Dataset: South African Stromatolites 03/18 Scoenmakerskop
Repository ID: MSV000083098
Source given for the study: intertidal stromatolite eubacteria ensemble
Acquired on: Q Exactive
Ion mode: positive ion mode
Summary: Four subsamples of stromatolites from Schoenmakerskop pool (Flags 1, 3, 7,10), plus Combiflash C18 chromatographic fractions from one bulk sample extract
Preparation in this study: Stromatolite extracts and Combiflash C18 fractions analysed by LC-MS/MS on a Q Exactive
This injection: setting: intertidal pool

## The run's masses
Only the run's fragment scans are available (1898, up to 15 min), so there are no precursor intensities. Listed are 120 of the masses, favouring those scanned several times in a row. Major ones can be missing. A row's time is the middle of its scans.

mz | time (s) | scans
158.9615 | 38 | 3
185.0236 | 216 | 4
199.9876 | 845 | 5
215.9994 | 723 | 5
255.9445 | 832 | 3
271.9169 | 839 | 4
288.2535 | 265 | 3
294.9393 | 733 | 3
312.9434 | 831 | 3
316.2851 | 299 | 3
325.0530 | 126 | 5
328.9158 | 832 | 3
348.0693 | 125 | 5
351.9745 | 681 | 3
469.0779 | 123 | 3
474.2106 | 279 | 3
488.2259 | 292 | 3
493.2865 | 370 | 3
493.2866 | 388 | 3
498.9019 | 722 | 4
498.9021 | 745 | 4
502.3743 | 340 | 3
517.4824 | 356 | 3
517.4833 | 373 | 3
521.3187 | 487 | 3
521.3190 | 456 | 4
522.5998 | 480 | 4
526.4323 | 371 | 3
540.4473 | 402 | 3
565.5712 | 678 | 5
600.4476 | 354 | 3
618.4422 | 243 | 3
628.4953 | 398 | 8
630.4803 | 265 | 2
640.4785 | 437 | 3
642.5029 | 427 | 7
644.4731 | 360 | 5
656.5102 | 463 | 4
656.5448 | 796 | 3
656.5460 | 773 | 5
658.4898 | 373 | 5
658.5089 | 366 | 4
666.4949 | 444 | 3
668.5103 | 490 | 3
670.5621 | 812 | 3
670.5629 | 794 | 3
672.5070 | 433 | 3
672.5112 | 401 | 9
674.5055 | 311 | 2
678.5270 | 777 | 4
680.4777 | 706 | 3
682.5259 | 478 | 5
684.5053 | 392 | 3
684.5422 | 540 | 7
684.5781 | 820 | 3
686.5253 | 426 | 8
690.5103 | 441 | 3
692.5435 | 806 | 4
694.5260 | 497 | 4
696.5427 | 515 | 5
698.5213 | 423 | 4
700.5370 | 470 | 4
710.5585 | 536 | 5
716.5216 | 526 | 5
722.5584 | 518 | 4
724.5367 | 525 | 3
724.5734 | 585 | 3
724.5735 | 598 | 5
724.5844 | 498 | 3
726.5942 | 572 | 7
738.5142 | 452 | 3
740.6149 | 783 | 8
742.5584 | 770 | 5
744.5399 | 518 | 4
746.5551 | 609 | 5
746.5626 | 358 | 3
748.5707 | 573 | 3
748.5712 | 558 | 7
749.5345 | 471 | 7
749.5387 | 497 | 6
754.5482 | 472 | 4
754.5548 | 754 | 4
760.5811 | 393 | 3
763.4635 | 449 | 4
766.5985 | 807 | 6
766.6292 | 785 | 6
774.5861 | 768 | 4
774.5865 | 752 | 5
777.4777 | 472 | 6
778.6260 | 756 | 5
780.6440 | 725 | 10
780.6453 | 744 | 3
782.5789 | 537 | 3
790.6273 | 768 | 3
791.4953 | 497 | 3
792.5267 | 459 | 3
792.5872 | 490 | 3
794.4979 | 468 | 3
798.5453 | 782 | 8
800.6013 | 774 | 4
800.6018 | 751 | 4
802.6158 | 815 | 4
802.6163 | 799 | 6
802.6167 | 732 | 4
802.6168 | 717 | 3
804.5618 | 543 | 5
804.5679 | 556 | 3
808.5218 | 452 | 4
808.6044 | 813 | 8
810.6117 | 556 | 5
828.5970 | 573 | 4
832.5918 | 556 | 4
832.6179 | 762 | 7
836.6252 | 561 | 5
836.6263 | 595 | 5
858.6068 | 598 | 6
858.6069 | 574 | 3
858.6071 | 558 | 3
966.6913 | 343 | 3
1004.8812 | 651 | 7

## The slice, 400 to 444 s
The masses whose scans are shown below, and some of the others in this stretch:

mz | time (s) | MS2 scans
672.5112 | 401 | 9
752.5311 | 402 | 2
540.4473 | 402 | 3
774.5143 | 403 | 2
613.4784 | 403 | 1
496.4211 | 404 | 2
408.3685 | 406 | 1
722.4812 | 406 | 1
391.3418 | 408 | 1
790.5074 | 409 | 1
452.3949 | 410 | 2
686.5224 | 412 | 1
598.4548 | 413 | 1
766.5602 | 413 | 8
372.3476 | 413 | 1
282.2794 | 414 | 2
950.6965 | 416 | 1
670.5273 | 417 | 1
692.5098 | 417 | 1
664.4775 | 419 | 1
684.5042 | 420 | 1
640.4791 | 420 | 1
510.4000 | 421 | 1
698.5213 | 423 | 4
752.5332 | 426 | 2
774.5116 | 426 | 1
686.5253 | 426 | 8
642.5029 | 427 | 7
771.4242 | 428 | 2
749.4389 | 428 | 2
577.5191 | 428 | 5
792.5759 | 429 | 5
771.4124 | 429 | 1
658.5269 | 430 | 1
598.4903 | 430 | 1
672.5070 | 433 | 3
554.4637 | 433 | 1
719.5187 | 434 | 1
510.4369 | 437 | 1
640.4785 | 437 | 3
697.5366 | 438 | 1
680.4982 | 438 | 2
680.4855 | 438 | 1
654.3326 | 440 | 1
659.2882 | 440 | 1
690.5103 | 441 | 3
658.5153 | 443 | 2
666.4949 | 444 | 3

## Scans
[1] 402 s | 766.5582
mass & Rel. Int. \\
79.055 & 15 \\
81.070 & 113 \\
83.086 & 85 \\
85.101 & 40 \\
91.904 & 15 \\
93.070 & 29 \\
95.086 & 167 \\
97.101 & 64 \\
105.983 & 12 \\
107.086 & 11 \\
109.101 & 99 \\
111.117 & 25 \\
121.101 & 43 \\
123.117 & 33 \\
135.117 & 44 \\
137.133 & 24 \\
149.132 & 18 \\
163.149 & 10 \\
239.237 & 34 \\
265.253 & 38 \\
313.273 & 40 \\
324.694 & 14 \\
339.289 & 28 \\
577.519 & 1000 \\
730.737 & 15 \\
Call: PG 34:1, C40H77O10P, [M+NH4]+; phosphatidylglycerol (or its isomer BMP) by its class-specific fragments.
Peak formulas, by exact mass:
- 81.070 C6H9+
- 83.086 C6H11+
- 85.101 C6H13+
- 95.086 C7H11+
- 97.101 C7H13+
- 109.101 C8H13+
- 121.101 C9H13+
- 135.117 C10H15+
- 577.519 C37H69O4+

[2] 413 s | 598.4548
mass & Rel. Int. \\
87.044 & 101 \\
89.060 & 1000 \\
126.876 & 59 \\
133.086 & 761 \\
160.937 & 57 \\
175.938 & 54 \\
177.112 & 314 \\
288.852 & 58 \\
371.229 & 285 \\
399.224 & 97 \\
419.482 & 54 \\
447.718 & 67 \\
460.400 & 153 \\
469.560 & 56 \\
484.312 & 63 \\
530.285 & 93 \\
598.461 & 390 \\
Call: Ion C30H64NO10+, likely [M+NH4]+ of C30H60O10; structure open. Estimated probability 0.92.
Chance of each structure for C30H60O10 [M+NH4]+:
- CCCCCCCCCCCCCC(=O)OCCOCCOCCOCCOCCOCCOCCOCCO, p=0.22
- something else, p=0.78
Peak formulas, by exact mass:
- 87.044 C4H7O2+
- 89.060 C4H9O2+
- 133.086 C6H13O3+
- 177.112 C8H17O4+
- 371.229 C16H35O9+
- 399.224 C17H35O10+
- 460.400 C26H54NO5+
- 484.312 C22H46NO10+

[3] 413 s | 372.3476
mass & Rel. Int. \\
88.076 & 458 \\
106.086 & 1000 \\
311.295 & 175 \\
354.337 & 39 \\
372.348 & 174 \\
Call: Likely N,N-bis(2-hydroxyethyl)octadecanamide, CCCCCCCCCCCCCCCCCC(=O)N(CCO)CCO or a close isomer (C22H45NO3, [M+H]+). Estimated probability 0.77.
Peak formulas, by exact mass:
- 88.076 C4H10NO+
- 106.086 C4H12NO2+
- 311.295 C20H39O2+ (C2H7NO lost)
- 372.348 precursor

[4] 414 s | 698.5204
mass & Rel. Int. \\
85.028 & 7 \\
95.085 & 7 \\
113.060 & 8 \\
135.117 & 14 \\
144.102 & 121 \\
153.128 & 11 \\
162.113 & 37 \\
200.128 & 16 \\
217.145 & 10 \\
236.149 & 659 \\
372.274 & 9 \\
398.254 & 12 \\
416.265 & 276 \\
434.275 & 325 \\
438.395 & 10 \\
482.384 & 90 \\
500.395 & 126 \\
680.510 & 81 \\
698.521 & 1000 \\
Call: Best formula C39H71NO9 as [M+H]+; not identified further.
Peak formulas, by exact mass:
- 144.102 C7H14NO2+
- 162.113 C7H16NO3+
- 236.149 C10H22NO5+
- 416.265 C21H38NO7+
- 434.275 C21H40NO8+
- 482.384 C28H52NO5+
- 500.395 C28H54NO6+
- 680.510 C39H70NO8+ (H2O lost)
- 698.521 precursor

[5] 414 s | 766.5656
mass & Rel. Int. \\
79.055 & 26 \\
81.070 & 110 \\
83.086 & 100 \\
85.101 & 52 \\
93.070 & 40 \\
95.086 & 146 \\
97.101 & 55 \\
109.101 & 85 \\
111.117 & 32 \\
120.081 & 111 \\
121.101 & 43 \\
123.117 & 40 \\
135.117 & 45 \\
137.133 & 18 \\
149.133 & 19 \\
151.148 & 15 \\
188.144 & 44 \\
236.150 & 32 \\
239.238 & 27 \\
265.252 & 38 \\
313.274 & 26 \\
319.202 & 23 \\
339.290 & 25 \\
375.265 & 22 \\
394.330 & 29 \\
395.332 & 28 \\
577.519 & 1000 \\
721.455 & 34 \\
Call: Fragments with one fitting formula: 120.081 C8H10N+, 109.101 C8H13+, 97.101 C7H13+, 95.086 C7H11+, 85.101 C6H13+, 83.086 C6H11+, 81.070 C6H9+.

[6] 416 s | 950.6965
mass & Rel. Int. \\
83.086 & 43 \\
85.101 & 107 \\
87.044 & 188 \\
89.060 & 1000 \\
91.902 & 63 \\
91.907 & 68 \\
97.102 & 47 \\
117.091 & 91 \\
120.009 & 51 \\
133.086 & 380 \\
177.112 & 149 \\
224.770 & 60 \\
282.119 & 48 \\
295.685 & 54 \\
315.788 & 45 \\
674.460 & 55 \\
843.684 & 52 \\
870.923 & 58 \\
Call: Ion C47H100NO17+, likely [M+NH4]+ of C47H96O17; structure open. Estimated probability 0.92.
Chance of each structure for C47H96O17 [M+NH4]+:
- CCCCCCCCCCCCCCCOCCOCCOCCOCCOCCOCCOCCOCCOCCOCCOCCOCCOCCOCCOCCOCCO, p=0.29
- something else, p=0.71
Peak formulas, by exact mass:
- 83.086 C6H11+
- 85.101 C6H13+
- 87.044 C4H7O2+
- 89.060 C4H9O2+
- 97.102 C7H13+
- 117.091 C6H13O2+
- 133.086 C6H13O3+
- 177.112 C8H17O4+
- 282.119 C10H20NO8+

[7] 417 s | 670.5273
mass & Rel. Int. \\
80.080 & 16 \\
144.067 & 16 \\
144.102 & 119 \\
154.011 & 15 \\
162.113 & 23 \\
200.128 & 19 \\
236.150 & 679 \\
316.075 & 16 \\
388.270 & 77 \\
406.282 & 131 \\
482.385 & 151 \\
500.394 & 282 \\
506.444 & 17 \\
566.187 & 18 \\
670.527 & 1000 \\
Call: Tentative formulas, best first: C38H72NO8+, score 0.54. The first would be C38H71NO8 as [M+H]+. Under C38H72NO8+: assigned ions: 500.394 C28H54NO6+, 482.385 C28H52NO5+, 406.282 C20H40NO7+, 388.270 C20H38NO6+, 236.150 C10H22NO5+, 144.102 C7H14NO2+.

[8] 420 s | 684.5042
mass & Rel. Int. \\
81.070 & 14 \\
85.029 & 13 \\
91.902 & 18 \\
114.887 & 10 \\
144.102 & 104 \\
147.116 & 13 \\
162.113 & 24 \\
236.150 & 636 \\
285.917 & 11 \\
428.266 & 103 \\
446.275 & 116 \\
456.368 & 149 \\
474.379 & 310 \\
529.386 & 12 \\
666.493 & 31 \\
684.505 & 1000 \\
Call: Formula C38H69NO9 ([M+H]+), rings plus double bonds: 5. No structure assigned.
Peak formulas, by exact mass:
- 144.102 C7H14NO2+
- 236.150 C10H22NO5+
- 428.266 C22H38NO7+
- 446.275 C22H40NO8+
- 456.368 C26H50NO5+
- 474.379 C26H52NO6+
- 666.493 C38H68NO8+ (H2O lost)
- 684.505 precursor

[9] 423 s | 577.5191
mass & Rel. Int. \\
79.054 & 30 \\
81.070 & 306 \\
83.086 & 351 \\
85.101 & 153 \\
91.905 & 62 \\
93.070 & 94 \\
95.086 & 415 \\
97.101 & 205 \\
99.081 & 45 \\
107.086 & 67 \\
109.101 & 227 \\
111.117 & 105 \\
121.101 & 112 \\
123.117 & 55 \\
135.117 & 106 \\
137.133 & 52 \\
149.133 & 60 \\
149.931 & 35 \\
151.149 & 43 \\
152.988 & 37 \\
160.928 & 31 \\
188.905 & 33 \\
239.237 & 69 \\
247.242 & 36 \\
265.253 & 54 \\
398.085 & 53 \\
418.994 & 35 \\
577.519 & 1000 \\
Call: Composition C37H69O4+; not identified further. Estimated probability 1.00.
Peak formulas, by exact mass:
- 79.054 C6H7+
- 81.070 C6H9+
- 83.086 C6H11+
- 85.101 C6H13+
- 93.070 C7H9+
- 95.086 C7H11+
- 97.101 C7H13+
- 99.081 C6H11O+
- 107.086 C8H11+
- 109.101 C8H13+
- 111.117 C8H15+
- 121.101 C9H13+
- 123.117 C9H15+
- 135.117 C10H15+
- 137.133 C10H17+
- 149.133 C11H17+
- 151.149 C11H19+
- 239.237 C16H31O+
- 247.242 C18H31+
- 265.253 C18H33O+
- 577.519 precursor

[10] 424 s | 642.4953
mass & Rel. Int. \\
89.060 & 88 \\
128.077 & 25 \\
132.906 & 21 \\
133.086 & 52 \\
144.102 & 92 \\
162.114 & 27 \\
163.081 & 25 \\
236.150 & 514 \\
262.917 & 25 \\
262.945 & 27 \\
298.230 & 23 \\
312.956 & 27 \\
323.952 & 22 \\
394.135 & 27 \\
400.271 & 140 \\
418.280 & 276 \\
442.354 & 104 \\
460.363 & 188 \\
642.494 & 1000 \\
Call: Tentative formulas, best first: C36H68NO8+, score 0.74. Under C36H68NO8+: peaks explained: 460.363 C25H50NO6+, 442.354 C25H48NO5+, 418.280 C21H40NO7+, 400.271 C21H38NO6+, 236.150 C10H22NO5+, 144.102 C7H14NO2+.

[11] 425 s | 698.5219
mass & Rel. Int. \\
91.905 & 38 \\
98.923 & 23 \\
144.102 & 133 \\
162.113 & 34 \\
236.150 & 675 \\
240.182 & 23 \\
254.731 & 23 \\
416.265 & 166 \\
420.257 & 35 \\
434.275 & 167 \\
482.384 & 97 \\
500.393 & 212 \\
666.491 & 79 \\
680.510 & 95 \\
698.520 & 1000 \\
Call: Ion C39H72NO9+; neutral C39H71NO9, RDBE 5; structure open.
Peak formulas, by exact mass:
- 144.102 C7H14NO2+
- 162.113 C7H16NO3+
- 236.150 C10H22NO5+
- 416.265 C21H38NO7+
- 434.275 C21H40NO8+
- 482.384 C28H52NO5+
- 500.393 C28H54NO6+
- 680.510 C39H70NO8+ (H2O lost)
- 698.520 precursor

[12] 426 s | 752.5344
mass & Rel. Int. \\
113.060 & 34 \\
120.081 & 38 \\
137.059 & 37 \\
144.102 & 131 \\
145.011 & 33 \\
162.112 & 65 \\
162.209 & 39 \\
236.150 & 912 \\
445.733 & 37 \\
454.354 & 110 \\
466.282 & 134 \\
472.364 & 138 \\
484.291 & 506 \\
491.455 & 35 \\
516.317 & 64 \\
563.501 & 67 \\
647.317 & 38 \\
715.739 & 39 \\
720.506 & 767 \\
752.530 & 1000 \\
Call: Tentative formulas, best first: C42H74NO10+, score 0.17. Fragments with one fitting formula: 144.102 C7H14NO2+.

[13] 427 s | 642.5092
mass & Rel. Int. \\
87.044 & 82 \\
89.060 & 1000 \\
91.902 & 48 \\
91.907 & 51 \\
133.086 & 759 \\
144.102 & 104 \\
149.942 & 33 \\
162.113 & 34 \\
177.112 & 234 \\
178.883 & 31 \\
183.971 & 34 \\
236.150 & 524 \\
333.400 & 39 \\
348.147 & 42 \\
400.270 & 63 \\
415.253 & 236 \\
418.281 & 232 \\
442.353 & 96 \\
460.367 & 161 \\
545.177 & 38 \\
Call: Fragments with one fitting formula: 144.102 C7H14NO2+, 133.086 C6H13O3+, 89.060 C4H9O2+, 87.044 C4H7O2+.

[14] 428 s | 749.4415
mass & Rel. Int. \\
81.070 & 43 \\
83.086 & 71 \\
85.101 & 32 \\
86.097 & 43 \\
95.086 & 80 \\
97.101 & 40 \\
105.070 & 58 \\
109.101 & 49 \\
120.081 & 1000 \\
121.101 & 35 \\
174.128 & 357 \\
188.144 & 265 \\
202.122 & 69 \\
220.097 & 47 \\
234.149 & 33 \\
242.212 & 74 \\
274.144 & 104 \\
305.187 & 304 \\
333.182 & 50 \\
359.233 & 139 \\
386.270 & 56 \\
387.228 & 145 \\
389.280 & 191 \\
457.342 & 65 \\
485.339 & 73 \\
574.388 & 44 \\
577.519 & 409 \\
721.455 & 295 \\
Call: Fragments with one fitting formula: 174.128 C12H16N+, 120.081 C8H10N+, 105.070 C8H9+, 95.086 C7H11+, 83.086 C6H11+.

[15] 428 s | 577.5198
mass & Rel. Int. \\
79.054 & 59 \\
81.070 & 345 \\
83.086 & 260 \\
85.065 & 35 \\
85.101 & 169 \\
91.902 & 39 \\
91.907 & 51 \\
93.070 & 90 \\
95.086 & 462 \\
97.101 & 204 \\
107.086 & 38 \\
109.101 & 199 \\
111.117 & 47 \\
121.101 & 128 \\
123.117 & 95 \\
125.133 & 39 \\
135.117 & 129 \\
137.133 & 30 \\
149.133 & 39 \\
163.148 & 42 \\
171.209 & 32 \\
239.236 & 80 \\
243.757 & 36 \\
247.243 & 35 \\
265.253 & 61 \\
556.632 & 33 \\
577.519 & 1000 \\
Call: Composition C37H69O4+; not identified further. Estimated probability 1.00. Class: Glycerolipids.
Peak formulas, by exact mass:
- 79.054 C6H7+
- 81.070 C6H9+
- 83.086 C6H11+
- 85.065 C5H9O+
- 85.101 C6H13+
- 93.070 C7H9+
- 95.086 C7H11+
- 97.101 C7H13+
- 107.086 C8H11+
- 109.101 C8H13+
- 111.117 C8H15+
- 121.101 C9H13+
- 123.117 C9H15+
- 125.133 C9H17+
- 135.117 C10H15+
- 137.133 C10H17+
- 149.133 C11H17+
- 163.148 C12H19+
- 239.236 C16H31O+
- 247.243 C18H31+
- 265.253 C18H33O+
- 577.519 precursor

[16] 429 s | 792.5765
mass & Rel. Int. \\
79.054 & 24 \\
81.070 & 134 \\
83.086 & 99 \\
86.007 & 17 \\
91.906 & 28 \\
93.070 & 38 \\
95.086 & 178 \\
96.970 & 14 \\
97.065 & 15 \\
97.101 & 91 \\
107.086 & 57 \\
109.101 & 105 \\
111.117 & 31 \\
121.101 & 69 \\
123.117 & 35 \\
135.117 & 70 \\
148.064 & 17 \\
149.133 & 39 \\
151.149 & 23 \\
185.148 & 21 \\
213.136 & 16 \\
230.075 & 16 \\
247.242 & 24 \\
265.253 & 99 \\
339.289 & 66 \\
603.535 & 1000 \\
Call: Fragments are those of a phosphatidylglycerol (or its isomer BMP). Mass fits PG 36:2, C42H79O10P, as [M+NH4]+. Sum composition; the individual chains are not resolved.
Peak formulas, by exact mass:
- 81.070 C6H9+
- 83.086 C6H11+
- 95.086 C7H11+
- 97.101 C7H13+
- 107.086 C8H11+
- 109.101 C8H13+
- 121.101 C9H13+
- 135.117 C10H15+
- 265.253 C18H33O+
- 339.289 C21H39O3+
- 603.535 C39H71O4+

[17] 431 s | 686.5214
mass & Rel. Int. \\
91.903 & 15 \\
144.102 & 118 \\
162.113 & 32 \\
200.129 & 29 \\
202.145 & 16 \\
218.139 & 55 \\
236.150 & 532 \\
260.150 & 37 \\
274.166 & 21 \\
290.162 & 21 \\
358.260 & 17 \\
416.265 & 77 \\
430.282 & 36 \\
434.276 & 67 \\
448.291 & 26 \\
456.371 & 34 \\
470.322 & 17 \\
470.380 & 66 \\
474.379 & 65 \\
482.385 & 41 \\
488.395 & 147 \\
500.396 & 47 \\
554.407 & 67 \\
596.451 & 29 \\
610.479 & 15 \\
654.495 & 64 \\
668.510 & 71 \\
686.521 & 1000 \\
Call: Tentative formulas, best first: C38H72NO9+, score 0.87. The first would be C38H71NO9 as [M+H]+. Under C38H72NO9+: fragments: 668.510 C38H70NO8+, 654.495 C37H68NO8+, 596.451 C34H62NO7+, 554.407 C31H56NO7+, 500.396 C28H54NO6+, 488.395 C27H54NO6+, 482.385 C28H52NO5+, 474.379 C26H52NO6+, 456.371 C26H50NO5+, 448.291 C22H42NO8+, 434.276 C21H40NO8+, 430.282 C22H40NO7+, 416.265 C21H38NO7+, 260.150 C12H22NO5+, 236.150 C10H22NO5+, 218.139 C10H20NO4+, 200.129 C10H18NO3+, 162.113 C7H16NO3+, 144.102 C7H14NO2+. Losses from the precursor: H2O to 668.510, CH4O to 654.495.

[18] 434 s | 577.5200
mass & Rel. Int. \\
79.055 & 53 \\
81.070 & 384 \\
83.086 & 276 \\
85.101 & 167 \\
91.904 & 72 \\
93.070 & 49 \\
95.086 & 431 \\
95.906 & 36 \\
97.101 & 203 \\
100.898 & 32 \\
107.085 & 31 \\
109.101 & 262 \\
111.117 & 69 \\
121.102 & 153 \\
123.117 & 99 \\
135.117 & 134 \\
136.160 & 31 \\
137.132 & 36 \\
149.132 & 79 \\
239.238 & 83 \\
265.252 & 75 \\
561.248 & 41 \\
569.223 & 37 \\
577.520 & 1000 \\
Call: Composition C37H69O4+; not identified further. Estimated probability 1.00. Class: Glycerolipids.
Peak formulas, by exact mass:
- 79.055 C6H7+
- 81.070 C6H9+
- 83.086 C6H11+
- 85.101 C6H13+
- 93.070 C7H9+
- 95.086 C7H11+
- 97.101 C7H13+
- 107.085 C8H11+
- 109.101 C8H13+
- 111.117 C8H15+
- 121.102 C9H13+
- 123.117 C9H15+
- 135.117 C10H15+
- 137.132 C10H17+
- 149.132 C11H17+
- 239.238 C16H31O+
- 577.520 precursor

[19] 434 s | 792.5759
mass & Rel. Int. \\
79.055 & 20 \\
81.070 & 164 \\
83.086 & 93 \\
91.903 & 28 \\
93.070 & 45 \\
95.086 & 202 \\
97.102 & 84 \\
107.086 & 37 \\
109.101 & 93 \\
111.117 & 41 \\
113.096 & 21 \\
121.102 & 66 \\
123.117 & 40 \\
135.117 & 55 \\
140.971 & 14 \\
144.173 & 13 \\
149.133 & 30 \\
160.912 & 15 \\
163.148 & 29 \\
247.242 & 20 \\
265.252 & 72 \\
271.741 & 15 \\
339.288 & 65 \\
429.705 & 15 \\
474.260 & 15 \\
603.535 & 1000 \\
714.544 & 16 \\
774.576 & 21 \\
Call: [M+NH4]+ of PG 36:2, C42H79O10P (rule-based lipid annotation).
Peak formulas, by exact mass:
- 81.070 C6H9+
- 83.086 C6H11+
- 93.070 C7H9+
- 95.086 C7H11+
- 97.102 C7H13+
- 109.101 C8H13+
- 111.117 C8H15+
- 121.102 C9H13+
- 135.117 C10H15+
- 339.288 C21H39O3+
- 603.535 C39H71O4+

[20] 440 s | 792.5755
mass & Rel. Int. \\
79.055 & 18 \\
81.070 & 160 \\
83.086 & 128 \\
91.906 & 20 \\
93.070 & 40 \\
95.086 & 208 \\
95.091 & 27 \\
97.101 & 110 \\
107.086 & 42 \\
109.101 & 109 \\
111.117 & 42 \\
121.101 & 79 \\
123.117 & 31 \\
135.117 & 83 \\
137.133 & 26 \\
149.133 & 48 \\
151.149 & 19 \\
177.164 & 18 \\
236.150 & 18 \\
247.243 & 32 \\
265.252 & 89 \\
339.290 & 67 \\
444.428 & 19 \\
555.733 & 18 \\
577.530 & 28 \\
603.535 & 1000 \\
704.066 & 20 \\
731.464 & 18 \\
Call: Fragments are those of a phosphatidylglycerol (or its isomer BMP). Mass fits PG 36:2, C42H79O10P, as [M+NH4]+. Only the total of carbons and double bonds is known.
Peak formulas, by exact mass:
- 81.070 C6H9+
- 83.086 C6H11+
- 95.086 C7H11+
- 97.101 C7H13+
- 107.086 C8H11+
- 109.101 C8H13+
- 111.117 C8H15+
- 121.101 C9H13+
- 135.117 C10H15+
- 149.133 C11H17+
- 265.252 C18H33O+
- 339.290 C21H39O3+
- 603.535 C39H71O4+

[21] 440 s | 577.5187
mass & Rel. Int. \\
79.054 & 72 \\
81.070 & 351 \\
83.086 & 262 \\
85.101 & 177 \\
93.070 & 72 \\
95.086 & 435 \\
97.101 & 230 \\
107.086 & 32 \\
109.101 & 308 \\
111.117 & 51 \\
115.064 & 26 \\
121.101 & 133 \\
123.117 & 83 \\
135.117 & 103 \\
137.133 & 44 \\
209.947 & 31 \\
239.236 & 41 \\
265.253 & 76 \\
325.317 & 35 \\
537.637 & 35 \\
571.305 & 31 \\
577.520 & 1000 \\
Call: Composition C37H69O4+; not identified further. Estimated probability 1.00.
Peak formulas, by exact mass:
- 79.054 C6H7+
- 81.070 C6H9+
- 83.086 C6H11+
- 85.101 C6H13+
- 93.070 C7H9+
- 95.086 C7H11+
- 97.101 C7H13+
- 107.086 C8H11+
- 109.101 C8H13+
- 111.117 C8H15+
- 121.101 C9H13+
- 123.117 C9H15+
- 135.117 C10H15+
- 137.133 C10H17+
- 265.253 C18H33O+
- 577.520 precursor

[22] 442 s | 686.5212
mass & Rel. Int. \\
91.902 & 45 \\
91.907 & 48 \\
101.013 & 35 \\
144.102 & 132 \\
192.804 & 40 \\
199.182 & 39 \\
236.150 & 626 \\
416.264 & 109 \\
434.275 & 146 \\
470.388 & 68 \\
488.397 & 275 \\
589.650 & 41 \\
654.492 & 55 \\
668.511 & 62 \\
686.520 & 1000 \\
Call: Level 4: C38H71NO9 | [M+H]+.
Peak formulas, by exact mass:
- 144.102 C7H14NO2+
- 236.150 C10H22NO5+
- 416.264 C21H38NO7+
- 434.275 C21H40NO8+
- 488.397 C27H54NO6+
- 654.492 C37H68NO8+ (CH4O lost)
- 668.511 C38H70NO8+ (H2O lost)
- 686.520 precursor

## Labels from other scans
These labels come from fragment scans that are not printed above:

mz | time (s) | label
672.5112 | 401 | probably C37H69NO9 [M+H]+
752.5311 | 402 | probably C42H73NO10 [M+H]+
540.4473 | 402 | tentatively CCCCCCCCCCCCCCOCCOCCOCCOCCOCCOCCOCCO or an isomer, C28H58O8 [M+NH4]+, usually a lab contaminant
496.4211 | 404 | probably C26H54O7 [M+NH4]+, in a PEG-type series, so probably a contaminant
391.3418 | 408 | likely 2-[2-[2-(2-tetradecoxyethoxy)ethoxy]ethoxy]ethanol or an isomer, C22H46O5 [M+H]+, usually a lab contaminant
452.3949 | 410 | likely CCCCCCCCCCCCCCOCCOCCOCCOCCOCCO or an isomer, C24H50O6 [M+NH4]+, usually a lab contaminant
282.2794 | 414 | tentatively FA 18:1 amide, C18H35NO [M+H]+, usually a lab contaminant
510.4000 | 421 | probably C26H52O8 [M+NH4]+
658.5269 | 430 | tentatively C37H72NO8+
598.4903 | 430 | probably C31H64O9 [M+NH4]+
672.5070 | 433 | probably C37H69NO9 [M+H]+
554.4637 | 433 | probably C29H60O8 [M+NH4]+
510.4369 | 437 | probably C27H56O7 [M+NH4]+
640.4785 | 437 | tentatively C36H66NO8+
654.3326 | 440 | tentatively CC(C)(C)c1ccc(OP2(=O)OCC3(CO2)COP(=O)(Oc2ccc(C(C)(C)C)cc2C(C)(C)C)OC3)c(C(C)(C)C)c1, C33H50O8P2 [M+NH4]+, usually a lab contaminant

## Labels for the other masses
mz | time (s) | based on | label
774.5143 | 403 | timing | probably [M+Na]+ of the molecule that gives 752.5311 (C42H73NO10)
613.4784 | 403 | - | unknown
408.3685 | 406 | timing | probably [M+NH4]+ of the molecule that gives 391.3418 (C22H46O5), usually a lab contaminant
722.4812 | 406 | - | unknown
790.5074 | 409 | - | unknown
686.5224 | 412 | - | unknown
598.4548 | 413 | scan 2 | probably C30H60O10 [M+NH4]+
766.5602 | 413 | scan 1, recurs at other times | PG 34:1 or its isomer BMP, C40H77O10P [M+NH4]+ (perhaps background, or a peak's tail)
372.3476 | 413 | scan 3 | likely N,N-bis(2-hydroxyethyl)octadecanamide or an isomer, C22H45NO3 [M+H]+, usually a lab contaminant
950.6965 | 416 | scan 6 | probably C47H96O17 [M+NH4]+
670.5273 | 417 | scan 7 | unknown
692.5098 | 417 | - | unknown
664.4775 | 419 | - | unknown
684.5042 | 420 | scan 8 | probably C38H69NO9 [M+H]+
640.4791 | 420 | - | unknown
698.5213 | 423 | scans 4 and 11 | probably C39H71NO9 [M+H]+
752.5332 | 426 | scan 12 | unknown
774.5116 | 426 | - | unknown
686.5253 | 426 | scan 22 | probably C38H71NO9 [M+H]+
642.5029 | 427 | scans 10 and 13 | unknown
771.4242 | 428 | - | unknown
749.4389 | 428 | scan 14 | unknown
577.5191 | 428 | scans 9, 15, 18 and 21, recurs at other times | C37H69O4+ (perhaps background, or a peak's tail)
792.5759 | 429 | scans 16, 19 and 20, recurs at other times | PG 36:2 or its isomer BMP, C42H79O10P [M+NH4]+ (perhaps background, or a peak's tail)
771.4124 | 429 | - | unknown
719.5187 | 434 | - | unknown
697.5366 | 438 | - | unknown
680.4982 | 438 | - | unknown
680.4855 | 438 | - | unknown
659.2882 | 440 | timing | probably [M+Na]+ of the molecule that gives 654.3326 (C33H50O8P2), usually a lab contaminant
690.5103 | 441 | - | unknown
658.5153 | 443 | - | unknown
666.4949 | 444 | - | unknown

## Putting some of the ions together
- At 402 s, 2 masses probably come from one molecule, C42H73NO10: 752.5311 [M+H]+ and 774.5143 [M+Na]+.
- At 408 s, 2 masses probably come from one molecule, likely 2-[2-[2-(2-tetradecoxyethoxy)ethoxy]ethoxy]ethanol or an isomer (C22H46O5), usually a lab contaminant: 391.3418 [M+H]+ and 408.3685 [M+NH4]+.
- At 440 s, 2 masses probably come from one molecule, tentatively CC(C)(C)c1ccc(OP2(=O)OCC3(CO2)COP(=O)(Oc2ccc(C(C)(C)C)cc2C(C)(C)C)OC3)c(C(C)(C)C)c1 (C33H50O8P2), usually a lab contaminant: 654.3326 [M+NH4]+ and 659.2882 [M+Na]+.